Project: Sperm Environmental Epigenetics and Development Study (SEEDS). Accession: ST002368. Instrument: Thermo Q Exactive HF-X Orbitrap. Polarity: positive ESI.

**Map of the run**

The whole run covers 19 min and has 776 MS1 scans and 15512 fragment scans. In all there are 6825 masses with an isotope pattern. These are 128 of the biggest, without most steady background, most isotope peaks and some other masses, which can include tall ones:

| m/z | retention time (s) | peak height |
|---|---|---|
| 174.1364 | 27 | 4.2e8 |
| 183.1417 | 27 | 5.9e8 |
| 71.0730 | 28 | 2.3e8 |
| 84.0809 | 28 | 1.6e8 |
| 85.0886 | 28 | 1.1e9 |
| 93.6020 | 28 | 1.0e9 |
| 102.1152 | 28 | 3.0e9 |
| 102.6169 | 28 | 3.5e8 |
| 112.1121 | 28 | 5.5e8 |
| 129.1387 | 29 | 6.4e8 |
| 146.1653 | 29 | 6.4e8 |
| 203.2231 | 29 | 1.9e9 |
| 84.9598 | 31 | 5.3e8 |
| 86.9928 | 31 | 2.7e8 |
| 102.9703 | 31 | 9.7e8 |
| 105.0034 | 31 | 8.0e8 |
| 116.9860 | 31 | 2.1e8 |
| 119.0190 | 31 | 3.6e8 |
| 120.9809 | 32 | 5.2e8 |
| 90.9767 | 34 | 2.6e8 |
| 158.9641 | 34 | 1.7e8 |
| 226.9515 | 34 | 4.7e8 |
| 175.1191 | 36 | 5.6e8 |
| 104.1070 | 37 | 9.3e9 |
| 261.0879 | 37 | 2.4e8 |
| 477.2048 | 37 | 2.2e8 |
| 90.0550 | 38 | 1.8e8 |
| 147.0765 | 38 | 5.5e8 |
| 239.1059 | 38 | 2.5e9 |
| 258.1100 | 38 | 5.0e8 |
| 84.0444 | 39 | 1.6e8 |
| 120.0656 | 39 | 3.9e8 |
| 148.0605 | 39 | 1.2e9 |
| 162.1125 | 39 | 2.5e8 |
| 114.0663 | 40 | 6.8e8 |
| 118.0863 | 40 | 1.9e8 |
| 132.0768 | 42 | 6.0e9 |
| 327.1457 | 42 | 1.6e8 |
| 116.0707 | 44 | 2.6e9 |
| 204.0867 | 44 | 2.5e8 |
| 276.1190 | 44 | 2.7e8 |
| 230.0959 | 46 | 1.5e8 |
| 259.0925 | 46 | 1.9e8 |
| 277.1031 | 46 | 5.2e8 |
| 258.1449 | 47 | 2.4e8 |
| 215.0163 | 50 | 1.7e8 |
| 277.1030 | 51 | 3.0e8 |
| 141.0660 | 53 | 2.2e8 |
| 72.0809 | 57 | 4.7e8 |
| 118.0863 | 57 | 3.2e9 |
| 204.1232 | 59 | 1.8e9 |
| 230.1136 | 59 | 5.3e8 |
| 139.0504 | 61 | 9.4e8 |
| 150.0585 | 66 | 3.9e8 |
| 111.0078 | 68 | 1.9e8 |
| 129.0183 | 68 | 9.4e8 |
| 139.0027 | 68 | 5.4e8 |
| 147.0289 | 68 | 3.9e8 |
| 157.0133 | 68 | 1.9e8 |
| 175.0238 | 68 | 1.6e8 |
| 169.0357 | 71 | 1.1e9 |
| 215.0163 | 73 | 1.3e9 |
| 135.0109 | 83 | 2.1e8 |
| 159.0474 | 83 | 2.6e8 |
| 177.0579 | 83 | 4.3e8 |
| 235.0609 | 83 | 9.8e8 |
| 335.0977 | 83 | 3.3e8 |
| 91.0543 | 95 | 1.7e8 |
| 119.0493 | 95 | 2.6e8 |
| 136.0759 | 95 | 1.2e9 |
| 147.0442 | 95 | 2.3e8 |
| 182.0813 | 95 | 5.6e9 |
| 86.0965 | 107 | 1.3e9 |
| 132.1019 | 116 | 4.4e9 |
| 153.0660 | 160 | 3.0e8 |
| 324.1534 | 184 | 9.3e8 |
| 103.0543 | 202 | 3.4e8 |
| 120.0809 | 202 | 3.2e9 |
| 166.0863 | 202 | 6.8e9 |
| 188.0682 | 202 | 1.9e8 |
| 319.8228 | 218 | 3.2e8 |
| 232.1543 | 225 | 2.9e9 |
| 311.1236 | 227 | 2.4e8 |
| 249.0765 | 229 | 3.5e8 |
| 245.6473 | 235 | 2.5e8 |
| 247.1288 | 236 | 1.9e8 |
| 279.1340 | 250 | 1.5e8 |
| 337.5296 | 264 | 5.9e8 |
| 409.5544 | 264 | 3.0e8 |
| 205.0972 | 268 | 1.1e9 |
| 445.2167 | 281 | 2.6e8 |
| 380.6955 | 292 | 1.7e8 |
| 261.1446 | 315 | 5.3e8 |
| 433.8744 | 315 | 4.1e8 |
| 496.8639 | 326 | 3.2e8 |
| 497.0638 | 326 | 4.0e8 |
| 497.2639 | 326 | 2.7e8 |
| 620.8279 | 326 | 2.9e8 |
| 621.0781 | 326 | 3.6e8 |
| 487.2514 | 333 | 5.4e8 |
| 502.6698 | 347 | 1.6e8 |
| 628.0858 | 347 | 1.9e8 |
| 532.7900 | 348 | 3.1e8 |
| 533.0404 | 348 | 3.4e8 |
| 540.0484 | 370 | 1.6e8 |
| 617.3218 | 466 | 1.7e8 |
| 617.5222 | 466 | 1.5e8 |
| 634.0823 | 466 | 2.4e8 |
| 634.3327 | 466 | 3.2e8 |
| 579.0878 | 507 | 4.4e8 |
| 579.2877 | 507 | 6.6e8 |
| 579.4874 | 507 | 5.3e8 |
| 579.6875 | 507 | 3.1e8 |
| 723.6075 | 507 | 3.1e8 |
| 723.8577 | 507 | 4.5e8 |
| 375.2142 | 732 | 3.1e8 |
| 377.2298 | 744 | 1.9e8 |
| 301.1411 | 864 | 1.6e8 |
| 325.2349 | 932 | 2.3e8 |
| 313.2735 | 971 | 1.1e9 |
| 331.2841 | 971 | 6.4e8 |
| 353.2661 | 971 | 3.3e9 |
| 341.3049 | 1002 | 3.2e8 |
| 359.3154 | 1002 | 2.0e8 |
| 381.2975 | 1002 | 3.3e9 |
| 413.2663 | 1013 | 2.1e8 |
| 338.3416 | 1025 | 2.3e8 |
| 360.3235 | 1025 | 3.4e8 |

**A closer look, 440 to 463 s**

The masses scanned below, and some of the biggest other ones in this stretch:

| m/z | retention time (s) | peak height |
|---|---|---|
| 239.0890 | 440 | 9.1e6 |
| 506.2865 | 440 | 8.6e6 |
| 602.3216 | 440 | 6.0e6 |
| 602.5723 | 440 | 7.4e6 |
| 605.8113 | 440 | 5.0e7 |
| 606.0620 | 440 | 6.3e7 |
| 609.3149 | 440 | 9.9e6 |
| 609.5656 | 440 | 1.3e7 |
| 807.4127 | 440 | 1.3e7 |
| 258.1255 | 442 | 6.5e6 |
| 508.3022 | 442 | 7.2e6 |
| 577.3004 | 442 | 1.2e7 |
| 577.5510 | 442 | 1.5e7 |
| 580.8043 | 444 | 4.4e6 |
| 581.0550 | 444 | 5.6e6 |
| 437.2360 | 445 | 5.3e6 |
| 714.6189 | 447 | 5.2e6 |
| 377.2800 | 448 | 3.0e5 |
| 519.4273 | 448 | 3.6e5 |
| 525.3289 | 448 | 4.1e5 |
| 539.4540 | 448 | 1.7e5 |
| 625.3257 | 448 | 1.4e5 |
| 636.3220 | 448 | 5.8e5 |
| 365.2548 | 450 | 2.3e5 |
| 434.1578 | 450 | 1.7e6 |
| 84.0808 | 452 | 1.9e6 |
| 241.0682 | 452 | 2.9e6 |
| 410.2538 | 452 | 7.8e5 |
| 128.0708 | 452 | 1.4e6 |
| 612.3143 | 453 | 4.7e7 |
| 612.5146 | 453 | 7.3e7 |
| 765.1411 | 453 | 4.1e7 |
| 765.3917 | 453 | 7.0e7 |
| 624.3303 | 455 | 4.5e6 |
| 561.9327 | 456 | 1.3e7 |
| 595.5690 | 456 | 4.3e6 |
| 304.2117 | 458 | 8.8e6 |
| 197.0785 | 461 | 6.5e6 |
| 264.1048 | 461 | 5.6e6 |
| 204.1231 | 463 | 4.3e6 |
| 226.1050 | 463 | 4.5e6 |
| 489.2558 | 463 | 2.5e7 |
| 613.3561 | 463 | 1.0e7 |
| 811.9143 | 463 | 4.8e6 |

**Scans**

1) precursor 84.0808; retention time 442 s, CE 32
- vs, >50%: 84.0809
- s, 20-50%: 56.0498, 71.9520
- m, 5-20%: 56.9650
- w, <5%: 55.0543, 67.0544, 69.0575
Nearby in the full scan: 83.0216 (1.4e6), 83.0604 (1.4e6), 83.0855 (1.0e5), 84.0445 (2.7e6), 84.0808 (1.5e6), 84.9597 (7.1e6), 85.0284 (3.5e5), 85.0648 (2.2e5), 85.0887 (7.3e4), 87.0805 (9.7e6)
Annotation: Ion formula C5H10N+; adduct and structure open.
Candidates, with the chance of each: 0.09 Prolinol, OCC1CCCN1 as [M+H-H2O]+ | 0.09 piperidin-3-ol, OC1CCCNC1 as [M+H-H2O]+ | 0.05 Tetrahydropyridine, C1=CNCCC1 as [M+H]+ | 0.77 something else
Peak assignments: 55.0543 C4H7+ loss of CH3N | 56.0498 C3H6N+ loss of C2H4 | 84.0809 C5H10N+ (precursor)

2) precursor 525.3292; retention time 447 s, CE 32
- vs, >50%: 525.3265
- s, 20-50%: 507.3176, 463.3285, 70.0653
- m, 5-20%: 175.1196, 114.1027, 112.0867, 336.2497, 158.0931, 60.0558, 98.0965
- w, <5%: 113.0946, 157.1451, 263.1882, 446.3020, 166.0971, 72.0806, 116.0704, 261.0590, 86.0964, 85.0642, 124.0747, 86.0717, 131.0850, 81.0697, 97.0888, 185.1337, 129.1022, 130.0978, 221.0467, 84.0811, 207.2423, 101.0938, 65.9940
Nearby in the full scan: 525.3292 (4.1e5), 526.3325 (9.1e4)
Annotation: Likely formula C26H44N4O7 ([M+H]+, ion C26H45N4O7+).
Peak assignments: 70.0653 C4H8N+ | 72.0806 C4H10N+ | 81.0697 C6H9+ | 84.0811 C5H10N+ | 85.0642 C5H9O+ | 86.0717 C3H8N3+ | 86.0964 C5H12N+ | 98.0965 C6H12N+ | 112.0867 C5H10N3+ | 114.1027 C5H12N3+ | 116.0704 C5H10NO2+ | 129.1022 C6H13N2O+ | 130.0978 C5H12N3O+ | 131.0850 C10H11+ | 157.1451 C7H17N4+ | 158.0931 C6H12N3O2+ | 166.0971 C8H12N3O+ | 175.1196 C6H15N4O2+ | 261.0590 C8H11N3O7+• | 263.1882 C16H25NO2+• | 336.2497 C15H34N3O5+ | 446.3020 C25H40N3O4+ loss of CH5NO3 | 463.3285 C25H43N4O4+ loss of CH2O3 | 507.3176 C26H43N4O6+ loss of H2O | 525.3265 C26H45N4O7+ (precursor)

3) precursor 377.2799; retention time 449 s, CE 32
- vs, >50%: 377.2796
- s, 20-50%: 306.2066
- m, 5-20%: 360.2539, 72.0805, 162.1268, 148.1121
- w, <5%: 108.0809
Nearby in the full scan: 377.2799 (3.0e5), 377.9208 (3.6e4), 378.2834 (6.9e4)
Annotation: Ion formula C22H37N2O3+; adduct and structure open.
Peak assignments: 72.0805 C4H10N+ | 108.0809 C7H10N+ | 148.1121 C10H14N+ | 306.2066 C18H28NO3+ loss of C4H9N | 360.2539 C22H34NO3+ loss of NH3 | 377.2796 C22H37N2O3+ (precursor)

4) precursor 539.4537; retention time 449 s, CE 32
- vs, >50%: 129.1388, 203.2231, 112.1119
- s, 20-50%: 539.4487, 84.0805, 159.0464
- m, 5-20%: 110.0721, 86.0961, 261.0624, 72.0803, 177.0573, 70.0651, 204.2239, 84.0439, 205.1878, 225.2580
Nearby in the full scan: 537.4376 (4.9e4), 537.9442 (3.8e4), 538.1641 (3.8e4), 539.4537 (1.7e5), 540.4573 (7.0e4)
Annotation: Low-mass fragments fit 129.1388 C7H17N2+, 112.1119 C7H14N+, 86.0961 C5H12N+, 84.0805 C5H10N+, 72.0803 C4H10N+, 70.0651 C4H8N+. Formula candidates: C30H59N4O4+ 0.16.

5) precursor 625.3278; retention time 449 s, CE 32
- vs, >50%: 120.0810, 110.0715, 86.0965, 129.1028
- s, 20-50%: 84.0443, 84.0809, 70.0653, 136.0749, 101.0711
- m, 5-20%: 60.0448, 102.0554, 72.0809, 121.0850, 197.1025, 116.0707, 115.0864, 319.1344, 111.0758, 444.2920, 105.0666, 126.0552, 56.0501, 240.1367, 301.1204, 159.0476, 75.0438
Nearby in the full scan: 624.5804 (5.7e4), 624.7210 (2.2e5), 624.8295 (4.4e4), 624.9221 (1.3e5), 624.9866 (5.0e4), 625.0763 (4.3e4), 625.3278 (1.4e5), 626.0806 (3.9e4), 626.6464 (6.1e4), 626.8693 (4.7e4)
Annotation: Low-mass fragments fit 129.1028 C6H13N2O+, 126.0552 C6H8NO2+, 120.0810 C8H10N+, 116.0707 C5H10NO2+, 115.0864 C5H11N2O+, 110.0715 C5H8N3+, 102.0554 C4H8NO2+, 101.0711 C4H9N2O+, 86.0965 C5H12N+, 84.0809 C5H10N+, 84.0443 C4H6NO+, 75.0438 C3H7O2+, 72.0809 C4H10N+, 70.0653 C4H8N+, 60.0448 C2H6NO+, 56.0501 C3H6N+. Formula candidates: C26H49N4O13+ 0.46. The spectrum may be mixed.

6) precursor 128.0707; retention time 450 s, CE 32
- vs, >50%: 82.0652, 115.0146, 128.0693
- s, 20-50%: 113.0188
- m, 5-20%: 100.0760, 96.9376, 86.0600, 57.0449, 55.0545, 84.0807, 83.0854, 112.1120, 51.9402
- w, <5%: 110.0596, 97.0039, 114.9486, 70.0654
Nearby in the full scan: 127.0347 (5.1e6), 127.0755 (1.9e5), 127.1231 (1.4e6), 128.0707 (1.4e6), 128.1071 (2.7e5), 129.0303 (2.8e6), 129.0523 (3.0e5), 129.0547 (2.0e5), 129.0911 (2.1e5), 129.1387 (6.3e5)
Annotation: Ion formula C6H10NO2+; adduct and structure open. Class: Carboxylic acids and derivatives.
Candidates, with the chance of each: 0.12 2,3,4,5-tetrahydropyridine-2-carboxylic acid, O=C(O)C1CCCC=N1 as [M+H]+ | 0.06 O=C(O)C1CCC(O)CN1 as [M+H-H2O]+ | 0.04 Allysine, NC(CCCC=O)C(=O)O as [M+H-H2O]+ | 0.78 something else
Peak assignments: 55.0545 C4H7+ loss of C2H3NO2 | 82.0652 C5H8N+ loss of CH2O2 | 84.0807 C5H10N+ loss of CO2 | 86.0600 C4H8NO+ loss of C2H2O | 100.0760 C5H10NO+ loss of CO | 110.0596 C6H8NO+ loss of H2O | 128.0693 C6H10NO2+ (precursor)

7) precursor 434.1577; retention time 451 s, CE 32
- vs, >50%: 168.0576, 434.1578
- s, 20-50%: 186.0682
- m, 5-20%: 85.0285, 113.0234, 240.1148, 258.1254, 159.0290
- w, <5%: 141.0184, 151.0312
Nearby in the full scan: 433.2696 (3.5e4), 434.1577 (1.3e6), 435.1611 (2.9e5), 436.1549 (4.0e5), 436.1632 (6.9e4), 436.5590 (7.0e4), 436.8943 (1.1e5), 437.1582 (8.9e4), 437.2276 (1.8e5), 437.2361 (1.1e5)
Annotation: Ion formula probably C19H29ClNO8+.
Peak assignments: 85.0285 C4H5O2+ | 113.0234 C5H5O3+ | 159.0290 C6H7O5+ | 168.0576 C9H11ClN+ | 186.0682 C9H13ClNO+ | 240.1148 C13H19ClNO+ | 258.1254 C13H21ClNO2+ | 434.1578 C19H29ClNO8+ (precursor)

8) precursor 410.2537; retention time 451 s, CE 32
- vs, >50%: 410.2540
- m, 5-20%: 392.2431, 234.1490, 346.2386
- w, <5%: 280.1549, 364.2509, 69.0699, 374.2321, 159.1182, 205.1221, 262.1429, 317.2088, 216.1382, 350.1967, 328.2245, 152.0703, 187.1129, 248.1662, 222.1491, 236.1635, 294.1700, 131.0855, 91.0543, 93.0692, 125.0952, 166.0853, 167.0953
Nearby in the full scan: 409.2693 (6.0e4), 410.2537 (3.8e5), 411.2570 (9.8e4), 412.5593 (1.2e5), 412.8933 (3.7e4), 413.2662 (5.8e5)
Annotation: Ion formula C22H36NO6+; adduct and structure open.
Peak assignments: 69.0699 C5H9+ | 91.0543 C7H7+ | 93.0692 C7H9+ | 131.0855 C10H11+ | 152.0703 C8H10NO2+ | 187.1129 C13H15O+ | 205.1221 C13H17O2+ | 216.1382 C14H18NO+ | 222.1491 C13H20NO2+ | 234.1490 C14H20NO2+ | 280.1549 C15H22NO4+ | 294.1700 C16H24NO4+ | 346.2386 C21H32NO3+ loss of CH2O2 + H2O | 350.1967 C19H28NO5+ loss of C3H8O | 374.2321 C22H32NO4+ loss of 2 H2O | 392.2431 C22H34NO5+ loss of H2O | 410.2540 C22H36NO6+ (precursor)

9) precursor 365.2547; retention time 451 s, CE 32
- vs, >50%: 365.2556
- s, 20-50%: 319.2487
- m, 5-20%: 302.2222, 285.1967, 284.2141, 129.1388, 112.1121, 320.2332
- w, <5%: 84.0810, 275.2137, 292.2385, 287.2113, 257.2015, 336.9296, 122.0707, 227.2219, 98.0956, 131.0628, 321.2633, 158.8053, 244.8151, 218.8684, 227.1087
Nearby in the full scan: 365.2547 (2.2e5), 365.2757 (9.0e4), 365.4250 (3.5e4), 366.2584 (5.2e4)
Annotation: Precursor loses CH3NO to 320.2332, CH2O2 to 319.2487. Formula candidates: C19H33N4O3+ 0.89. If right, neutral C19H32N4O3, [M+H]+. Assuming C19H33N4O3+: peaks explained: 320.2332 C18H30N3O2+, 319.2487 C18H31N4O+, 302.2222 C18H28N3O+, 292.2385 C17H30N3O+, 287.2113 C18H27N2O+, 285.1967 C18H25N2O+, 257.2015 C17H25N2+, 129.1388 C7H17N2+, 122.0707 C6H8N3+, 112.1121 C7H14N+, 98.0956 C6H12N+, 84.0810 C5H10N+.

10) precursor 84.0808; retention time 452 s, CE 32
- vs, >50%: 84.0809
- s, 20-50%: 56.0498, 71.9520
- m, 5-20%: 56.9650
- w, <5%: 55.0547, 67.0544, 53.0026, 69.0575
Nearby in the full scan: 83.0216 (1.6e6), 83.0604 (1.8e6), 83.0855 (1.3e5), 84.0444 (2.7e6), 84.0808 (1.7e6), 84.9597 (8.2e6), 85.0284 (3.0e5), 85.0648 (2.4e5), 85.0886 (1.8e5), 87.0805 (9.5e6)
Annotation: Ion formula C5H10N+; adduct and structure open. This scan alone may not settle the call. The spectrum may be mixed.

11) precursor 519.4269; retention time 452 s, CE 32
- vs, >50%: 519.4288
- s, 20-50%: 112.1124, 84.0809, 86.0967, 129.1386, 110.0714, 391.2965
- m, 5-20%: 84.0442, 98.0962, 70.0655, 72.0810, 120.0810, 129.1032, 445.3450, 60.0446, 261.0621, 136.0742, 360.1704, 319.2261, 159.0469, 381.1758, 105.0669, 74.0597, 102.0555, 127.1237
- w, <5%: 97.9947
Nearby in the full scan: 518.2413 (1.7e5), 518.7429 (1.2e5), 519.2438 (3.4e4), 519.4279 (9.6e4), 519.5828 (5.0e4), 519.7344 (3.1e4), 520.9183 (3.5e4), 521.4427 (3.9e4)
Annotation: Low-mass fragments fit 129.1386 C7H17N2+, 120.0810 C8H10N+, 112.1124 C7H14N+, 110.0714 C5H8N3+, 102.0555 C4H8NO2+, 98.0962 C6H12N+, 86.0967 C5H12N+, 84.0809 C5H10N+, 84.0442 C4H6NO+, 74.0597 C3H8NO+, 72.0810 C4H10N+, 70.0655 C4H8N+, 60.0446 C2H6NO+. Formula candidates: C30H55N4O3+ 0.31. The spectrum may be mixed.

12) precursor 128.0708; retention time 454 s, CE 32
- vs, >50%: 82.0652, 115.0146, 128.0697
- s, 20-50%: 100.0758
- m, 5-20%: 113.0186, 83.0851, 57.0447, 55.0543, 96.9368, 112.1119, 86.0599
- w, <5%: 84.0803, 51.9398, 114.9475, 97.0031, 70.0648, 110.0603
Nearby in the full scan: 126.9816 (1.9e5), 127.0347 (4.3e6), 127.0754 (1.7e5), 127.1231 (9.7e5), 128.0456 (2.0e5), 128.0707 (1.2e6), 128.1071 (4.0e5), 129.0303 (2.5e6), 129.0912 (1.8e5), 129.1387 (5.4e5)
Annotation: Ion formula C6H10NO2+; adduct and structure open. Class: Carboxylic acids and derivatives.
Candidates, with the chance of each: 0.12 2,3,4,5-tetrahydropyridine-2-carboxylic acid, O=C(O)C1CCCC=N1 as [M+H]+ | 0.06 O=C(O)C1CCC(O)CN1 as [M+H-H2O]+ | 0.04 Allysine, NC(CCCC=O)C(=O)O as [M+H-H2O]+ | 0.78 something else
Peak assignments: 55.0543 C4H7+ loss of C2H3NO2 | 82.0652 C5H8N+ loss of CH2O2 | 84.0803 C5H10N+ loss of CO2 | 86.0599 C4H8NO+ loss of C2H2O | 100.0758 C5H10NO+ loss of CO | 128.0697 C6H10NO2+ (precursor)

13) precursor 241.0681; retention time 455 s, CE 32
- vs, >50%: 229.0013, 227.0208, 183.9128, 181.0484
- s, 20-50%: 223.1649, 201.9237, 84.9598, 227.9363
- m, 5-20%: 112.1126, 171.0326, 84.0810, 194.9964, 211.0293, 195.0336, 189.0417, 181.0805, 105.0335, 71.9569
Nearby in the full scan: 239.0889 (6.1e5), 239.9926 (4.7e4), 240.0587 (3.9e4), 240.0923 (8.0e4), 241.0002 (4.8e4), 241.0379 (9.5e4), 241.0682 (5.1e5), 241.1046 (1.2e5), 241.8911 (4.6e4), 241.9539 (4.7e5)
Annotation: No confident match or formula.

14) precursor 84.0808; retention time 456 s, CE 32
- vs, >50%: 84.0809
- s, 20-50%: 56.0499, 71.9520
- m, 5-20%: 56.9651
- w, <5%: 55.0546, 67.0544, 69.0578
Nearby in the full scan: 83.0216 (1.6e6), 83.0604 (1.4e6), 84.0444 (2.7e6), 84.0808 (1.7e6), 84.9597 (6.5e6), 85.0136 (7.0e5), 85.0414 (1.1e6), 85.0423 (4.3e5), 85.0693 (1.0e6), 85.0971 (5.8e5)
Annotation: Ion formula C5H10N+; adduct and structure open. May be an in-source fragment.
Peak assignments: 55.0546 C4H7+ loss of CH3N | 56.0499 C3H6N+ loss of C2H4 | 67.0544 C5H7+ loss of NH3 | 84.0809 C5H10N+ (precursor)

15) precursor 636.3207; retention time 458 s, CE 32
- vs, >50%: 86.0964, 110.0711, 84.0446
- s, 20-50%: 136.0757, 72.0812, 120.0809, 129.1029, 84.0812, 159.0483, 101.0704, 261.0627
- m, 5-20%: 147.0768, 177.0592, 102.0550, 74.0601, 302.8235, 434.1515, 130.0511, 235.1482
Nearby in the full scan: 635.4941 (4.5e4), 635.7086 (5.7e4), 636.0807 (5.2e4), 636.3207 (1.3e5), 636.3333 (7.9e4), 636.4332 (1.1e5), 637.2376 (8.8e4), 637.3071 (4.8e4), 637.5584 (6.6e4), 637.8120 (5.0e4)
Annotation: Low-mass fragments fit 147.0768 C5H11N2O3+, 136.0757 C8H10NO+, 120.0809 C8H10N+, 110.0711 C5H8N3+, 102.0550 C4H8NO2+, 86.0964 C5H12N+, 84.0812 C5H10N+, 84.0446 C4H6NO+, 74.0601 C3H8NO+, 72.0812 C4H10N+. The spectrum may be mixed.

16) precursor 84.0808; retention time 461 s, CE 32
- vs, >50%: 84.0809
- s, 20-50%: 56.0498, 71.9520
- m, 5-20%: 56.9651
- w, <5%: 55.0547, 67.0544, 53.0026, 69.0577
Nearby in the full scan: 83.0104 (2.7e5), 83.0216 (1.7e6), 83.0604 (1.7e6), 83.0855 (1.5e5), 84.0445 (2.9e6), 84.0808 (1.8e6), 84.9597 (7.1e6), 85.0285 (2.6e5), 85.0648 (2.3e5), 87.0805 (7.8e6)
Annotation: Ion formula C5H10N+; adduct and structure open.
Candidates, with the chance of each: 0.19 Prolinol, OCC1CCCN1 as [M+H-H2O]+ | 0.10 piperidin-3-ol, OC1CCCNC1 as [M+H-H2O]+ | 0.05 Tetrahydropyridine, C1=CNCCC1 as [M+H]+ | 0.66 something else
Peak assignments: 55.0547 C4H7+ loss of CH3N | 56.0498 C3H6N+ loss of C2H4 | 67.0544 C5H7+ loss of NH3 | 84.0809 C5H10N+ (precursor)

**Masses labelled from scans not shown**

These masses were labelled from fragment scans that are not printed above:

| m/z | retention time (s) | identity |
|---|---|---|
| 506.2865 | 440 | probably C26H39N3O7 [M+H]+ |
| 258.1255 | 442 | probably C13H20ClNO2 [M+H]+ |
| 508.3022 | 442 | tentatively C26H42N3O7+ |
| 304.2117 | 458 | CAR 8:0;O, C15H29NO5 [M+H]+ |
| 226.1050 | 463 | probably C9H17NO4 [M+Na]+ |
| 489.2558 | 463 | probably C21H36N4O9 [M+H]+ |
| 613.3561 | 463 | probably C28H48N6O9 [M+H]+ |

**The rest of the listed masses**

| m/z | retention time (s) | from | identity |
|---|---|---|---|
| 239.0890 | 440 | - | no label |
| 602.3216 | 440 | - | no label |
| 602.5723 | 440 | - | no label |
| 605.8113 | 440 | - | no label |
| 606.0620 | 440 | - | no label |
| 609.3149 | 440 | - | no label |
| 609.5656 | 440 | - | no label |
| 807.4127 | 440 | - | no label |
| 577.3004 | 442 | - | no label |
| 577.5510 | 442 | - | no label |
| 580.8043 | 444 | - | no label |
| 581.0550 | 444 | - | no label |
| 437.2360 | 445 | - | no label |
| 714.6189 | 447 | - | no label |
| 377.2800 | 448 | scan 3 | C22H37N2O3+ |
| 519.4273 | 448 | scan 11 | no label |
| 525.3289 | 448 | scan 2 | probably C26H44N4O7 [M+H]+ |
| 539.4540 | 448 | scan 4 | no label |
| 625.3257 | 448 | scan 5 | no label |
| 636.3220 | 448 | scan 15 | no label |
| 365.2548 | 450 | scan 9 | no label |
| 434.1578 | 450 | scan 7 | tentatively C19H29ClNO8+ |
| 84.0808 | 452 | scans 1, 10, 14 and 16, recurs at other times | C5H10N+ (perhaps background, or a peak's tail) |
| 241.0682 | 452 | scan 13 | no label |
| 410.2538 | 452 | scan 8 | C22H36NO6+ |
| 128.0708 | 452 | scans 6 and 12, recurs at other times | C6H10NO2+ (perhaps background, or a peak's tail) |
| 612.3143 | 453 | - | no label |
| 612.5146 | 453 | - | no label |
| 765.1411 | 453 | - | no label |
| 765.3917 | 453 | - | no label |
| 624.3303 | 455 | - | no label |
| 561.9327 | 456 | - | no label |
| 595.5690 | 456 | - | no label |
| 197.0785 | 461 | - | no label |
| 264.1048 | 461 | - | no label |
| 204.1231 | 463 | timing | probably [M+H]+ of the molecule that gives 226.1050 (C9H17NO4) |
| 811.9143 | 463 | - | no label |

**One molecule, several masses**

- At 463 s, 2 masses probably come from one molecule, C9H17NO4: 226.1050 [M+Na]+ and 204.1231 [M+H]+.